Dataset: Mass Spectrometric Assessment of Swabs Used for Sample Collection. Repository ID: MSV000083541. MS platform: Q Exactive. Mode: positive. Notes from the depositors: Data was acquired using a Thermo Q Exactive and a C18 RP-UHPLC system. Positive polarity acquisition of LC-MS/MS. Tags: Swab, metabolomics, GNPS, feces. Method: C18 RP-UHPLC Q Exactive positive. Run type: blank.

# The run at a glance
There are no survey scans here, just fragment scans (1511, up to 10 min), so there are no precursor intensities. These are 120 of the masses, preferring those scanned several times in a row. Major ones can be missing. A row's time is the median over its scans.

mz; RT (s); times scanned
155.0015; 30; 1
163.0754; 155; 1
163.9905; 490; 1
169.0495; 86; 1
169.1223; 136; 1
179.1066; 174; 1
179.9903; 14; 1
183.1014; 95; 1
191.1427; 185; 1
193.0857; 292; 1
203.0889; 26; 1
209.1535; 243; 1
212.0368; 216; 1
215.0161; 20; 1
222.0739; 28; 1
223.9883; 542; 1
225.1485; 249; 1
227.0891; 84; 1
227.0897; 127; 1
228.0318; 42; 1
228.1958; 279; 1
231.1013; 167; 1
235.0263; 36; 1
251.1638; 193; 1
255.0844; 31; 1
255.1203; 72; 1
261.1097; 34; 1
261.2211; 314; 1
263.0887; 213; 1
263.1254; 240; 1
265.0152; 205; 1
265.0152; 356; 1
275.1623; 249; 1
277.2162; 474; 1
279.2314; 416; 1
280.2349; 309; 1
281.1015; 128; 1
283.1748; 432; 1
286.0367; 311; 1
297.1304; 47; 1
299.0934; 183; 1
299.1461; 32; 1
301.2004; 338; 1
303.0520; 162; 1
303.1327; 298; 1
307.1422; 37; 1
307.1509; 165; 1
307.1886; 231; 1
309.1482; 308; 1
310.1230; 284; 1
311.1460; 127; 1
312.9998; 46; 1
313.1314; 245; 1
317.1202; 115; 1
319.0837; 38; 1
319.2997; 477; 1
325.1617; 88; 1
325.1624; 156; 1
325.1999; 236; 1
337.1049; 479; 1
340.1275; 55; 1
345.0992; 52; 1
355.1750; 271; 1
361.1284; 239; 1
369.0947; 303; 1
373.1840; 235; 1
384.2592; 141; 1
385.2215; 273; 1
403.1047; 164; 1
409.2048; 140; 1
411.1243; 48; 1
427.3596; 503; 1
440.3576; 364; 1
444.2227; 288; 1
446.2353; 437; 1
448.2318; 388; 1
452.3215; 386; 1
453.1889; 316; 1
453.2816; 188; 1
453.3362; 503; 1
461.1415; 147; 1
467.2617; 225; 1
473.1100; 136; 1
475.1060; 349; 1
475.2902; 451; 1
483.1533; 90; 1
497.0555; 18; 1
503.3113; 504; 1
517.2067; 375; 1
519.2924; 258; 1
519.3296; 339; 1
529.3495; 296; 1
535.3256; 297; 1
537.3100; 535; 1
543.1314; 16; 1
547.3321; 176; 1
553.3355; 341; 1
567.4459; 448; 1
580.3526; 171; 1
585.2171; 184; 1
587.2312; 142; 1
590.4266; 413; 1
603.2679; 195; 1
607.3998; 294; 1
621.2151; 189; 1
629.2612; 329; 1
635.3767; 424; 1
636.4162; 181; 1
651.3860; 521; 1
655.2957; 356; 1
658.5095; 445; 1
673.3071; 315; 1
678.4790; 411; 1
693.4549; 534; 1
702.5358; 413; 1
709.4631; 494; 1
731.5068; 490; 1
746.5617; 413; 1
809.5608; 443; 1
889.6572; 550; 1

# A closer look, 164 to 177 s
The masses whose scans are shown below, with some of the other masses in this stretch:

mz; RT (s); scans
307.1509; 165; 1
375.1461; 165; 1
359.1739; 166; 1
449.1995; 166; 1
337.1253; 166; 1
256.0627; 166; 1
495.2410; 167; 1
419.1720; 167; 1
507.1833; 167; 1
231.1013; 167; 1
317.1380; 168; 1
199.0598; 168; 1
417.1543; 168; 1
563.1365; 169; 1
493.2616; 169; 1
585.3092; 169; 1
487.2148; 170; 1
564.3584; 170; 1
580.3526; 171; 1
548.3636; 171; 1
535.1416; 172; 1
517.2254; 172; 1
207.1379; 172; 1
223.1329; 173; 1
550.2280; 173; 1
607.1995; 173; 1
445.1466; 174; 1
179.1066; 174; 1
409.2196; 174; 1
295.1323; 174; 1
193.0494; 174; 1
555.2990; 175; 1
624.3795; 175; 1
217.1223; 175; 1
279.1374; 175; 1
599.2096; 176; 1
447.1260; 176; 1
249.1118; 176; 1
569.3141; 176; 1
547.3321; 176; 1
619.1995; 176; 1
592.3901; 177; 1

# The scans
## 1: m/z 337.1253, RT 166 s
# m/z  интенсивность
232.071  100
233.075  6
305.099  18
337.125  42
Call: Likely formula C15H22O7 ([M+Na]+, ion C15H22NaO7+). Estimated probability 0.87.
Fragment ions: 232.071: C11H13NaO4+•; 305.099: C14H18NaO6+; 337.125: C15H22NaO7+ precursor
Chance of each structure for C15H22O7 [M+Na]+: COc1cc(C=CCO)cc(OC)c1OC(CO)C(O)CO (in silico) (18%); none of these (82%)

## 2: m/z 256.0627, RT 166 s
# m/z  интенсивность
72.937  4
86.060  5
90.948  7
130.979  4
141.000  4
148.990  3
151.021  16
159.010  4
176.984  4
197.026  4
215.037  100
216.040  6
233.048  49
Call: Likely iron adduct ion: FeC10H18NO3+. Estimated probability 0.79.

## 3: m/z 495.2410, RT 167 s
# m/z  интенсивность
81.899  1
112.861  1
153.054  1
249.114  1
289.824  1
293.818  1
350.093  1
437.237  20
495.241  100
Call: Tentative composition C20H40NaO12+. This scan alone may not settle the call. Estimated probability 0.70.
Fragment ions: 153.054: C8H9O3+; 495.241: C20H40NaO12+ precursor

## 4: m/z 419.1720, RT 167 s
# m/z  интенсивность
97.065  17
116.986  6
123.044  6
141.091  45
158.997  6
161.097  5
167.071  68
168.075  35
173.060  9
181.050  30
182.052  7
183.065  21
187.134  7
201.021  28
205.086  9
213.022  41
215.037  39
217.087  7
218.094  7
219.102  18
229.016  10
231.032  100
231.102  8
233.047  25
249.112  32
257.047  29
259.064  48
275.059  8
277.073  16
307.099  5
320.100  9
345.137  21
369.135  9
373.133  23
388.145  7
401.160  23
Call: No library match. Tentative formulas, best first: C20H24FN4O5+ 0.76; C23H23N4O4+ 0.14; C21H28N2O5P+ 0.09. Top candidate: [M+H]+ of C20H23FN4O5. Assuming C20H24FN4O5+: assigned ions: 369.135 C19H18FN4O3+, 345.137 C17H18FN4O3+, 277.073 C12H10FN4O3+, 275.059 C12H8FN4O3+, 259.064 C12H8FN4O2+, 257.047 C12H6FN4O2+, 249.112 C14H17O4+, 233.047 C10H6FN4O2+, 218.094 C8H13FN3O3+, 183.065 C9H11O4+, 141.091 C8H13O2+, 123.044 C7H7O2+, 97.065 C6H9O+.

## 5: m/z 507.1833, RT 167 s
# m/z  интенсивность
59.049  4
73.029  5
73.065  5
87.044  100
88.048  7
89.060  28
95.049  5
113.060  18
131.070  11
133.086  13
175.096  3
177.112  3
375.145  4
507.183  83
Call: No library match. Tentative formulas, best first: C25H31O11+ 0.23; C29H31O6S+ 0.19; C20H31N2O13+ 0.10. By mass alone: 133.086 C6H13O3+, 131.070 C6H11O3+, 89.060 C4H9O2+, 87.044 C4H7O2+. Possible markers: 89.060 (polyethylene glycol unit).

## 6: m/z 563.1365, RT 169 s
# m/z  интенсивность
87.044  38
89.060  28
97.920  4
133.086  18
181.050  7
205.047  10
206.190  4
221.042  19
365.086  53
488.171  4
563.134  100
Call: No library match. No confident formula. By mass alone: 89.060 C4H9O2+, 87.044 C4H7O2+. Possible markers: 89.060 (polyethylene glycol unit).

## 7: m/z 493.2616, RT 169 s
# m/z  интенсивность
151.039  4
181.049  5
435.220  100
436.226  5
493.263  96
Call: Likely formula C21H42O11 ([M+Na]+, ion C21H42NaO11+). This ion alone may not settle the call. Estimated probability 0.90.
Fragment ions: 151.039: C8H7O3+; 181.049: C9H9O4+; 435.220: C18H36NaO10+; 493.263: C21H42NaO11+ precursor

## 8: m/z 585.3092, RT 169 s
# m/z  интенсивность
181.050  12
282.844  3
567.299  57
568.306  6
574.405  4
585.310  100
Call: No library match. Tentative formulas, best first: C30H51O7P2+ 0.52; C30H49O9S+ 0.45. Top candidate: [M+H]+ of C30H50O7P2. Assuming C30H51O7P2+: peaks explained: 567.299 C30H49O6P2+, 181.050 C9H9O4+. Losses from the precursor: H2O to 567.299.

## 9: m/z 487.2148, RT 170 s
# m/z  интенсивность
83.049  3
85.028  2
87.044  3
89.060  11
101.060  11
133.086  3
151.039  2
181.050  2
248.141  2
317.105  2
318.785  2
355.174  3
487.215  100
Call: Likely formula C21H36O11 ([M+Na]+, ion C21H36NaO11+). This scan alone may not settle the call. Estimated probability 0.73.
Fragment ions: 83.049: C5H7O+; 85.028: C4H5O2+; 87.044: C4H7O2+; 89.060: C4H9O2+; 101.060: C5H9O2+; 133.086: C6H13O3+; 151.039: C8H7O3+; 181.050: C9H9O4+; 248.141: C15H20O3+•; 355.174: C16H28NaO7+; 487.215: C21H36NaO11+ precursor

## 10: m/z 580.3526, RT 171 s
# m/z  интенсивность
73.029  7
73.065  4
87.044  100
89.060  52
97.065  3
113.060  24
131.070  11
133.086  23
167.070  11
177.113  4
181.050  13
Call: Tentative composition C24H54NO14+. Estimated probability 0.66. Class: Organooxygen compounds.
Fragment ions: 73.029: C3H5O2+; 73.065: C4H9O+; 87.044: C4H7O2+; 89.060: C4H9O2+; 113.060: C6H9O2+; 131.070: C6H11O3+; 133.086: C6H13O3+; 167.070: C9H11O3+; 177.113: C8H17O4+; 181.050: C9H9O4+
Chance of each structure for C24H50O14 [M+NH4]+: OCCOCCOCCOCCOCCOCCOCCOCCOCCOCCOCCOCCOO (20%); OCCOCCOCCOCCOCCOCCOOCCOCCOCCOCCOCCOCCO (4%); none of these (76%)

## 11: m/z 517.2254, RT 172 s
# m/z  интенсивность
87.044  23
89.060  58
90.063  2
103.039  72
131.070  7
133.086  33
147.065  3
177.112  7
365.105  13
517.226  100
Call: Likely formula C22H38O12 ([M+Na]+, ion C22H38NaO12+). Estimated probability 0.76.
Fragment ions: 87.044: C4H7O2+; 89.060: C4H9O2+; 103.039: C4H7O3+; 131.070: C6H11O3+; 133.086: C6H13O3+; 177.112: C8H17O4+; 365.105: C12H22NaO11+; 517.226: C22H38NaO12+ precursor

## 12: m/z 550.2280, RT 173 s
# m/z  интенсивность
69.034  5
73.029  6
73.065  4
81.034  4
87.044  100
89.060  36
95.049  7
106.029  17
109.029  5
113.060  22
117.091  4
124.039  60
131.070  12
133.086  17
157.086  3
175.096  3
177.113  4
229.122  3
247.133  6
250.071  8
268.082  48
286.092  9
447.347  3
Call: Likely formula C27H35NO11 ([M+H]+, ion C27H36NO11+). Estimated probability 0.89.
Fragment ions: 69.034: C4H5O+; 73.029: C3H5O2+; 73.065: C4H9O+; 81.034: C5H5O+; 87.044: C4H7O2+; 89.060: C4H9O2+; 95.049: C6H7O+; 106.029: C6H4NO+; 109.029: C6H5O2+; 113.060: C6H9O2+; 124.039: C6H6NO2+; 131.070: C6H11O3+; 133.086: C6H13O3+; 247.133: C15H19O3+; 250.071: C12H12NO5+; 268.082: C12H14NO6+; 286.092: C12H16NO7+

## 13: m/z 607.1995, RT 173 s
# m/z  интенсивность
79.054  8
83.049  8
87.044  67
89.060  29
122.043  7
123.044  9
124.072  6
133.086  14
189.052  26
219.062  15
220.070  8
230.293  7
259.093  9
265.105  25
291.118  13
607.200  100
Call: Tentative composition C27H36NaO14+. Estimated probability 0.79.
Fragment ions: 79.054: C6H7+; 83.049: C5H7O+; 87.044: C4H7O2+; 89.060: C4H9O2+; 123.044: C7H7O2+; 133.086: C6H13O3+; 189.052: C9H10NaO3+; 219.062: C10H12NaO4+; 220.070: C10H13NaO4+•; 265.105: C12H18NaO5+; 291.118: C23H15+; 607.200: C27H36NaO14+ precursor

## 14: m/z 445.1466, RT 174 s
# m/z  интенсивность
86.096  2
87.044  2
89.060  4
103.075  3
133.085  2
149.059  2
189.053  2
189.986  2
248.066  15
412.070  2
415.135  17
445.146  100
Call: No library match. No confident formula. Losses from the precursor: CH2O to 415.135. By mass alone: 103.075 C5H11O2+, 89.060 C4H9O2+, 87.044 C4H7O2+, 86.096 C5H12N+. Possible markers: 89.060 (polyethylene glycol unit).

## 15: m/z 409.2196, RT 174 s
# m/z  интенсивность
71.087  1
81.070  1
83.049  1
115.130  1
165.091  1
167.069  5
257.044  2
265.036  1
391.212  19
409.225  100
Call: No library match. Tentative formulas, best first: C22H33O7+ 0.66. Top candidate: [M+H]+ of C22H32O7. Assuming C22H33O7+: assigned product ions: 391.212 C22H31O6+, 165.091 C10H13O2+, 83.049 C5H7O+, 81.070 C6H9+.

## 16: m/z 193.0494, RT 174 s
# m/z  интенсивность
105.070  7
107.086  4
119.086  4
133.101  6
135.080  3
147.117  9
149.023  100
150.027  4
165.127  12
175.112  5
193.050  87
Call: The ion is C10H9O4+. This scan alone may not settle the call. Estimated probability 0.96.
Fragment ions: 105.070: C8H9+; 149.023: C8H5O3+; 193.050: C10H9O4+ precursor
Chance of each structure: 4-[(2-hydroxyethoxy)carbonyl]benzoic acid, O=C(O)c1ccc(C(=O)OCCO)cc1 as [M+H-H2O]+ (12%); 3,4-dihydro-2,5-benzodioxocine-1,6-dione, O=C1OCCOC(=O)c2ccccc21 as [M+H]+ (8%); 3,6-dioxabicyclo[6.3.1]dodeca-1(12),8,10-triene-2,7-dione, O=C1OCCOC(=O)c2cccc1c2 as [M+H]+ (6%); 3,6-dioxabicyclo[6.2.2]dodeca-1(10),8,11-triene-2,7-dione, O=C1OCCOC(=O)c2ccc1cc2 as [M+H]+ (4%); none of these (70%)

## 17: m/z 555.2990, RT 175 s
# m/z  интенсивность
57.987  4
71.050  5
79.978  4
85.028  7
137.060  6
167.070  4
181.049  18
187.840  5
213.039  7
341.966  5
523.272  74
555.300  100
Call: Likely formula C23H48O13 ([M+Na]+, ion C23H48NaO13+). This ion alone may not settle the call. Estimated probability 0.77.
Fragment ions: 71.050: C4H7O+; 85.028: C4H5O2+; 137.060: C8H9O2+; 167.070: C9H11O3+; 181.049: C9H9O4+; 213.039: C9H9O6+; 523.272: C22H44NaO12+; 555.300: C23H48NaO13+ precursor

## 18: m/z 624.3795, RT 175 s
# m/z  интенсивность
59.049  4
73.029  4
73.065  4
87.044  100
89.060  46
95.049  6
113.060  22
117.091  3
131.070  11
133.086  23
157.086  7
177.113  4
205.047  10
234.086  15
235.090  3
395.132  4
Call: Tentative composition C26H58NO15+. This ion alone may not settle the call. Estimated probability 0.65.
Fragment ions: 73.029: C3H5O2+; 73.065: C4H9O+; 87.044: C4H7O2+; 89.060: C4H9O2+; 95.049: C6H7O+; 113.060: C6H9O2+; 131.070: C6H11O3+; 133.086: C6H13O3+; 157.086: C8H13O3+

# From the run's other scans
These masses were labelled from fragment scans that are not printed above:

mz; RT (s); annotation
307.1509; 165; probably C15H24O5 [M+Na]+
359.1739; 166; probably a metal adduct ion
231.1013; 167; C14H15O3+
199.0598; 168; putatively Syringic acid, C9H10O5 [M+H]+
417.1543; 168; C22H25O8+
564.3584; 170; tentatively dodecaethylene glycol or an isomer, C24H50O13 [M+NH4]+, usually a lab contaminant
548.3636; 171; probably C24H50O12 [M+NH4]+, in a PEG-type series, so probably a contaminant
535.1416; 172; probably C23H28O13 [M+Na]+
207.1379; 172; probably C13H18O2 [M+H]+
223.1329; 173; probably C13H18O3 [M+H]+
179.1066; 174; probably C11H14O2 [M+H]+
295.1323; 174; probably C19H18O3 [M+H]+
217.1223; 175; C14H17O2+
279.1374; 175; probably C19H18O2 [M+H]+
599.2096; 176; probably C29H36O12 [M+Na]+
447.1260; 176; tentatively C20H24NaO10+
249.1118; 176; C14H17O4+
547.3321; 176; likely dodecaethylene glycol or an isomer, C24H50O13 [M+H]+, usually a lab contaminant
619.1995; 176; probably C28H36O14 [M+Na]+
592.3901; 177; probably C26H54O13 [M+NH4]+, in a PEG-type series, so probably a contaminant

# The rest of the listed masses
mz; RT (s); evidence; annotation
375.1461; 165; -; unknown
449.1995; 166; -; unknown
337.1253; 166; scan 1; probably C15H22O7 [M+Na]+
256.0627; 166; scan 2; probably an iron adduct ion
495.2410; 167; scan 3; tentatively C20H40NaO12+
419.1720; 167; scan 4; unknown
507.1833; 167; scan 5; unknown
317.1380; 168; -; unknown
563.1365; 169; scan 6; unknown
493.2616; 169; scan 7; probably C21H42O11 [M+Na]+
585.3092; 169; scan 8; unknown
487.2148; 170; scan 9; probably C21H36O11 [M+Na]+
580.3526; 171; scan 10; tentatively C24H54NO14+
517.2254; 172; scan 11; probably C22H38O12 [M+Na]+
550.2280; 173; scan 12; probably C27H35NO11 [M+H]+
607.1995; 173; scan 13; tentatively C27H36NaO14+
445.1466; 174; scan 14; unknown
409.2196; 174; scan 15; unknown
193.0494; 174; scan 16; probably C10H9O4+
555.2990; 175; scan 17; probably C23H48O13 [M+Na]+
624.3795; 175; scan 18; tentatively C26H58NO15+
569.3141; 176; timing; probably [M+Na]+ of the molecule that gives 547.3321 (likely dodecaethylene glycol or an isomer), usually a lab contaminant

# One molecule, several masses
- At 176 s, 2 masses probably come from one molecule, likely dodecaethylene glycol or an isomer (C24H50O13), usually a lab contaminant: 547.3321 [M+H]+ and 569.3141 [M+Na]+.